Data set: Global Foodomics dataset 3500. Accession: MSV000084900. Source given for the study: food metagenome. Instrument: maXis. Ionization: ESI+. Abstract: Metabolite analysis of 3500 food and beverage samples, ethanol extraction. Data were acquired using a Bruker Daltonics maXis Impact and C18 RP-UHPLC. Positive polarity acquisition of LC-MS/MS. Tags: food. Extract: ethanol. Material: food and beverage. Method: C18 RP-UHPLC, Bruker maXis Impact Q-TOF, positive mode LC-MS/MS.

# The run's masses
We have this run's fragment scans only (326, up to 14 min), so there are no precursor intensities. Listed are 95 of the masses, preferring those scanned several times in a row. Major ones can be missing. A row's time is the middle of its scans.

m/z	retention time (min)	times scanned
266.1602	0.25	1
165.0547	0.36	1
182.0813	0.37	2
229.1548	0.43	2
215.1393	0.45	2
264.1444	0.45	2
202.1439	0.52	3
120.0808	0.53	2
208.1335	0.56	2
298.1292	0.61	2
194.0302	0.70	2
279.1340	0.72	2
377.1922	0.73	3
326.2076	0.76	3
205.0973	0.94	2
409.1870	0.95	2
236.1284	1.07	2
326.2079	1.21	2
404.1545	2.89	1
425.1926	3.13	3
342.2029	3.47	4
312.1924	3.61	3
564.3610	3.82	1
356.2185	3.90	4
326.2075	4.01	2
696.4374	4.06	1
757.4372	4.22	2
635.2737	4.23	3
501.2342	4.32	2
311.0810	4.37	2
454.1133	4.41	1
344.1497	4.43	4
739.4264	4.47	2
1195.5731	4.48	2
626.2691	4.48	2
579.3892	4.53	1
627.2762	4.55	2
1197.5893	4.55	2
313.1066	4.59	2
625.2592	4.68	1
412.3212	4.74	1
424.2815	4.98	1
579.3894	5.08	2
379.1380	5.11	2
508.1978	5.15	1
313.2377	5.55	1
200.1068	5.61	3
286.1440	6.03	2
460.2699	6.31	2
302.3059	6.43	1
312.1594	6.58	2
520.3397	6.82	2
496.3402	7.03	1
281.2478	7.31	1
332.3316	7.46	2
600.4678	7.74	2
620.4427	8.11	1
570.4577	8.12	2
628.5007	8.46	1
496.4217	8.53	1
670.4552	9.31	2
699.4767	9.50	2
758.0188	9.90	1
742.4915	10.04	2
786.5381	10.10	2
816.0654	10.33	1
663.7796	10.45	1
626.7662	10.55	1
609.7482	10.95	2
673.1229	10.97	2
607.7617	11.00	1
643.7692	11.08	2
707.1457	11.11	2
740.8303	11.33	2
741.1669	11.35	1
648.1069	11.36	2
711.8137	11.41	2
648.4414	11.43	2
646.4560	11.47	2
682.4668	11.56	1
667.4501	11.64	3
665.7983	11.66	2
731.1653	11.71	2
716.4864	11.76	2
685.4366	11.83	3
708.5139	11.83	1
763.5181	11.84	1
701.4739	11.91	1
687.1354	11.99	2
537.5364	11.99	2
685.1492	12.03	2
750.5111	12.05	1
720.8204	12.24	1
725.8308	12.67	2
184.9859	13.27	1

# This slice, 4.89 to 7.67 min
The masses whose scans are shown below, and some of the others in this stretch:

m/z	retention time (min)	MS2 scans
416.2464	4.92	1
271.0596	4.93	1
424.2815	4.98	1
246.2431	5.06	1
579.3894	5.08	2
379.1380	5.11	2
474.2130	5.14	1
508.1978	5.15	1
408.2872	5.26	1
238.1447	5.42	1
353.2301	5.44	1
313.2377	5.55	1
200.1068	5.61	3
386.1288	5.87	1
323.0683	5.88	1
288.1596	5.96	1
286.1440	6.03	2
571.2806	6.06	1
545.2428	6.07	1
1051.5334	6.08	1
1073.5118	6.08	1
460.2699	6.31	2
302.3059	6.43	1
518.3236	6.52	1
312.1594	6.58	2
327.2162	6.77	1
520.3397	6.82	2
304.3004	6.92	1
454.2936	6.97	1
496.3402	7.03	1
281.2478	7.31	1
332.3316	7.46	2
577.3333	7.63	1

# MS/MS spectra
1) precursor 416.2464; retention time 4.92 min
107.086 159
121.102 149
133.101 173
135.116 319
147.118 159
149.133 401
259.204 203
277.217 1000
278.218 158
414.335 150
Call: Ion formula C21H38NO5S+; adduct and structure open. Estimated probability 1.00.
Peak assignments: 107.086 = C8H11+; 121.102 = C9H13+; 133.101 = C10H13+; 147.118 = C11H15+; 149.133 = C11H17+; 277.217 = C18H29O2+

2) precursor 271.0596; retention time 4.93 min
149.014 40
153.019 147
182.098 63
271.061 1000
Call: Tentative composition C15H11O5+. Estimated probability 0.88. Likely class: Flavonoids. A better scan would help confirm this.
Peak assignments: 153.019 = C7H5O4+; 271.061 = C15H11O5+ (precursor)

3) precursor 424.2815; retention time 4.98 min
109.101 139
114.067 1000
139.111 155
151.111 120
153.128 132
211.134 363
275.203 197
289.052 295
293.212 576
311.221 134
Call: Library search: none. Formula: undetermined. Low-mass fragments fit 114.067 C4H8N3O+, 109.101 C8H13+.

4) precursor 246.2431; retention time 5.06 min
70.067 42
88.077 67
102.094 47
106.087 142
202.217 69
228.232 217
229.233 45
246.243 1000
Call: Ion formula C14H32NO2+; adduct and structure open. A better scan would help confirm this. Estimated probability 0.98.
Possible structures (probability): 2-[decyl(2-hydroxyethyl)amino]ethanol, CCCCCCCCCCN(CCO)CCO as [M+H]+ (9%); Myristic acid, CCCCCCCCCCCCCC(=O)O as [M+NH4]+ (6%); none of these (85%)
Peak assignments: 88.077 = C4H10NO+; 202.217 = C12H28NO+ (loss of C2H4O); 228.232 = C14H30NO+ (loss of H2O); 246.243 = C14H32NO2+ (precursor)

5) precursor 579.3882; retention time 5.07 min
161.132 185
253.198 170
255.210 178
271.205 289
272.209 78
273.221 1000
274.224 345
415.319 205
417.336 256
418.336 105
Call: Tentatively Timosaponin a1, CC1CCC2(OC1)OC1CC3C4CCC5CC(OC6OC(CO)C(O)C(O)C6O)CCC5(C)C4CCC3(C)C1C2C or a related isomer (C33H54O8, [M+H]+). Estimated probability 0.68.
Possible structures (probability): Timosaponin a1, CC1CCC2(OC1)OC1CC3C4CCC5CC(OC6OC(CO)C(O)C(O)C6O)CCC5(C)C4CCC3(C)C1C2C as [M+H]+ (19%); Asparagoside B, CC(CCC1(O)OC2CC3C4CCC5CC(O)CCC5(C)C4CCC3(C)C2C1C)COC1OC(CO)C(O)C(O)C1O as [M+H-H2O]+ (7%); none of these (74%)
Peak assignments: 161.132 = C12H17+; 271.205 = C19H27O+; 273.221 = C19H29O+; 417.336 = C27H45O3+

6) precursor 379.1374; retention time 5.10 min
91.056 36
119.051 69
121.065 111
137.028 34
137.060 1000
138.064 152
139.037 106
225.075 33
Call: Ion C19H23O8+, likely [M+H]+ of C19H22O8; structure open. Estimated probability 0.91. Likely class: Phenols.
Peak assignments: 121.065 = C8H9O+; 137.060 = C8H9O2+

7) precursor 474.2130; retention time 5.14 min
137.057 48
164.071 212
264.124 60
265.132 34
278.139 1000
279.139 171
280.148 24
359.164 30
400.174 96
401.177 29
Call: Tentative composition C25H32NO8+. Estimated probability 0.82.
Peak assignments: 164.071 = C9H10NO2+; 264.124 = C14H18NO4+; 278.139 = C15H20NO4+; 279.139 = C19H19O2+

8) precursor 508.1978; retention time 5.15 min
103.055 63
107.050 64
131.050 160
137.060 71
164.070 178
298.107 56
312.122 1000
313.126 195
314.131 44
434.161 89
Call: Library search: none. Formula: undetermined. Low-mass fragments fit 137.060 C8H9O2+, 107.050 C7H7O+, 103.055 C8H7+.

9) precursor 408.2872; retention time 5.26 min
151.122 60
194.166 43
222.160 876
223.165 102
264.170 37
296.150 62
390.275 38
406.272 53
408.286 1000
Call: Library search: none. Candidate ion formulas, none certain: C22H38N3O4+ 0.50. The first would be C22H37N3O4 as [M+H]+. Assuming C22H38N3O4+: fragments: 390.275 C22H36N3O3+, 222.160 C12H20N3O+, 194.166 C11H20N3+, 151.122 C9H15N2+.

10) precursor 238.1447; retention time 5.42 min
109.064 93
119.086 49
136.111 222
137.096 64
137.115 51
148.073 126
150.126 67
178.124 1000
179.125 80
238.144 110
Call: Ion C13H20NO3+, likely [M+H]+ of C13H19NO3; structure open. A better scan would help confirm this. Estimated probability 0.78.
Peak assignments: 119.086 = C9H11+; 136.111 = C9H14N+; 137.096 = C9H13O+; 178.124 = C11H16NO+ (loss of C2H4O2); 238.144 = C13H20NO3+ (precursor)

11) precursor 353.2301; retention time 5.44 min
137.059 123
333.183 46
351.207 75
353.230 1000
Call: Tentative composition C18H34NaO5+. A better scan would help confirm this.

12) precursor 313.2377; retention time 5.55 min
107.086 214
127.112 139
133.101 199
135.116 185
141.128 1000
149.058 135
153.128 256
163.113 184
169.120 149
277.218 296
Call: Ion formula C18H33O4+; adduct and structure open. Estimated probability 1.00.
Peak assignments: 107.086 = C8H11+; 127.112 = C8H15O+; 133.101 = C10H13+; 135.116 = C10H15+; 141.128 = C9H17O+; 153.128 = C10H17O+

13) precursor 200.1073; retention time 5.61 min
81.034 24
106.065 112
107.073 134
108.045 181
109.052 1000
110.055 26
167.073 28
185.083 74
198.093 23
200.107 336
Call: Tentatively 3-(4-methylanilino)phenol, Cc1ccc(Nc2cccc(O)c2)cc1 or a related isomer (C13H13NO, [M+H]+). Estimated probability 0.50. Likely class: Benzene and substituted derivatives.
Peak assignments: 106.065 = C7H8N+ (loss of C6H6O); 107.073 = C7H9N+•; 108.045 = C6H6NO+ (loss of C7H8); 109.052 = C6H7NO+•; 200.107 = C13H14NO+ (precursor)

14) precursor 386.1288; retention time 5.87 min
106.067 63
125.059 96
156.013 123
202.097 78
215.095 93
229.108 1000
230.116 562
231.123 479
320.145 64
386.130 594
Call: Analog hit: Sulfapyrazole | Cc1cc(NS(=O)(=O)c2ccc(N)cc2)n(-c2ccccc2)n1 | [M+H]+ | delta +57.0215 | +C2H3NO. 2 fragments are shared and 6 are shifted. Likely C18H19N5O3S, observed as [M+H]+. The scaffold is a hypothesis.
Peak assignments: 202.097 = C11H12N3O+; 229.108 = C12H13N4O+; 230.116 = C12H14N4O+•; 231.123 = C12H15N4O+; 386.130 = C18H20N5O3S+ (precursor)

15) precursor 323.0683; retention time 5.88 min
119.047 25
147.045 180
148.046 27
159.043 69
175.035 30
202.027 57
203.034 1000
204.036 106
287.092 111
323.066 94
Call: [M+H]+ of C16H15ClO5; best candidate, uncertain: CC(C)(Cl)C(O)COc1c2ccoc2cc2oc(=O)ccc12. Estimated probability 0.56. Likely class: Coumarins and derivatives.
Possible structures for C16H15ClO5 [M+H]+ (probability): CC(C)(Cl)C(O)COc1c2ccoc2cc2oc(=O)ccc12 (56%); CC(C)(Cl)C(O)COc1coc2cc3oc(=O)ccc3cc12 (in silico) (3%); none of these (41%)
Peak assignments: 147.045 = C9H7O2+; 159.043 = C10H7O2+; 203.034 = C11H7O4+; 287.092 = C16H15O5+ (loss of HCl); 323.066 = C16H16ClO5+ (precursor)

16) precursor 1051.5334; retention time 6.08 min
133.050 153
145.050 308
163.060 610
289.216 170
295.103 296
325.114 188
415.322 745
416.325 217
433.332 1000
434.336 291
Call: Tentatively Gitonin, CC1CCC2(OC1)OC1CC3C4CCC5CC(OC6OC(CO)C(OC7OC(CO)C(O)C(OC8OCC(O)C(O)C8O)C7OC7OC(CO)C(O)C(O)C7O)C(O)C6O)C(O)CC5(C)C4CCC3(C)C1C2C or a related isomer (C50H82O23, [M+H]+). Estimated probability 0.52. Likely class: Steroids and steroid derivatives.
Possible structures for C50H82O23 [M+H]+ (probability): Gitonin, CC1CCC2(OC1)OC1CC3C4CCC5CC(OC6OC(CO)C(OC7OC(CO)C(O)C(OC8OCC(O)C(O)C8O)C7OC7OC(CO)C(O)C(O)C7O)C(O)C6O)C(O)CC5(C)C4CCC3(C)C1C2C (15%); none of these (85%)
Peak assignments: 133.050 = C5H9O4+; 145.050 = C6H9O4+; 163.060 = C6H11O5+; 289.216 = C19H29O2+; 295.103 = C11H19O9+; 325.114 = C12H21O10+; 415.322 = C27H43O3+; 433.332 = C27H45O4+

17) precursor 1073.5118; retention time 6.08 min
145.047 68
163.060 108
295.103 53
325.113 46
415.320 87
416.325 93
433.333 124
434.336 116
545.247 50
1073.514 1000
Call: Appears at about the same time as scan 16, and together they fit one molecule, C50H82O23, as [M+H]+ there and [M+Na]+ here. Tentatively Gitonin, CC1CCC2(OC1)OC1CC3C4CCC5CC(OC6OC(CO)C(OC7OC(CO)C(O)C(OC8OCC(O)C(O)C8O)C7OC7OC(CO)C(O)C(O)C7O)C(O)C6O)C(O)CC5(C)C4CCC3(C)C1C2C or a related isomer (C50H82O23, [M+Na]+). Estimated probability 0.52. Likely class: Steroids and steroid derivatives. Another ion of the same compound would help confirm this.
Peak assignments: 145.047 = C4H10NaO4+; 163.060 = C6H11O5+; 295.103 = C11H19O9+; 325.113 = C12H21O10+; 415.320 = C25H44NaO3+; 433.333 = C27H45O4+

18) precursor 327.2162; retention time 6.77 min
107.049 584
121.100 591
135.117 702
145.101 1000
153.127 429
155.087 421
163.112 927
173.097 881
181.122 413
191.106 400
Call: Tentative composition C18H31O5+. Estimated probability 0.54.
Peak assignments: 107.049 = C7H7O+; 121.100 = C9H13+; 135.117 = C10H15+; 145.101 = C11H13+; 153.127 = C10H17O+; 155.087 = C12H11+; 163.112 = C11H15O+; 173.097 = C12H13O+; 181.122 = C11H17O2+

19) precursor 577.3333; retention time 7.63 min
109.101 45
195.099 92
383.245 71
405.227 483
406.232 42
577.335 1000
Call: Tentative composition C30H50NaO9+.
Peak assignments: 109.101 = C8H13+; 195.099 = C9H16NaO3+; 405.227 = C23H33O6+; 577.335 = C30H50NaO9+ (precursor)

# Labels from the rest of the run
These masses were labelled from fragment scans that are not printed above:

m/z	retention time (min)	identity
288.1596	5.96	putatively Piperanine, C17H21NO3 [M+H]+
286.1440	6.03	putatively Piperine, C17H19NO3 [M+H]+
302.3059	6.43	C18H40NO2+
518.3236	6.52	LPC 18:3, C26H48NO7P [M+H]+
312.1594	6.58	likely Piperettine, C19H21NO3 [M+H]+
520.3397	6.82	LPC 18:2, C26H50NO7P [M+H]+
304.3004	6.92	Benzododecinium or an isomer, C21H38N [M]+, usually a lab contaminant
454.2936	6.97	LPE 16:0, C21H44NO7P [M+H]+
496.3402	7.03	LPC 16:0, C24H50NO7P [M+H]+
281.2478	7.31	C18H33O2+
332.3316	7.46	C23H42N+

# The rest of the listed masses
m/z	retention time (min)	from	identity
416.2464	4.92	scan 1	C21H38NO5S+
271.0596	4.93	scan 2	tentatively C15H11O5+
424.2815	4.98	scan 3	unknown
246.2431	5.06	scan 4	probably C14H32NO2+
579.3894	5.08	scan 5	tentatively Timosaponin a1 or an isomer, C33H54O8 [M+H]+
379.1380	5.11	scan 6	probably C19H22O8 [M+H]+
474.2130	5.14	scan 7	tentatively C25H32NO8+
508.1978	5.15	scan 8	unknown
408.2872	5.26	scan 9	unknown
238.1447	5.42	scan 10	probably C13H19NO3 [M+H]+
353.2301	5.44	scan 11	tentatively C18H34NaO5+
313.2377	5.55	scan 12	C18H33O4+
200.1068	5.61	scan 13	tentatively 3-(4-methylanilino)phenol or an isomer, C13H13NO [M+H]+
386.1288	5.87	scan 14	probably C18H19N5O3S [M+H]+
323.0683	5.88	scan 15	tentatively CC(C)(Cl)C(O)COc1c2ccoc2cc2oc(=O)ccc12, C16H15ClO5 [M+H]+
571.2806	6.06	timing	probably [2M+H]+ of the molecule that gives 286.1440 (putatively Piperine)
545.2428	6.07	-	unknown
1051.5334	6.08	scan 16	tentatively Gitonin or an isomer, C50H82O23 [M+H]+
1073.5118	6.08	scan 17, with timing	probably [M+Na]+ of the molecule that gives 1051.5334 (tentatively Gitonin or an isomer)
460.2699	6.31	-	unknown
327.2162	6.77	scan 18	tentatively C18H31O5+
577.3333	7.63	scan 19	tentatively C30H50NaO9+

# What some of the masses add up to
- At 6.03 min, 2 masses probably come from one molecule, putatively Piperine (C17H19NO3): 286.1440 [M+H]+ and 571.2806 [2M+H]+.
- At 6.08 min, 2 masses probably come from one molecule, tentatively Gitonin or an isomer (C50H82O23): 1051.5334 [M+H]+ and 1073.5118 [M+Na]+.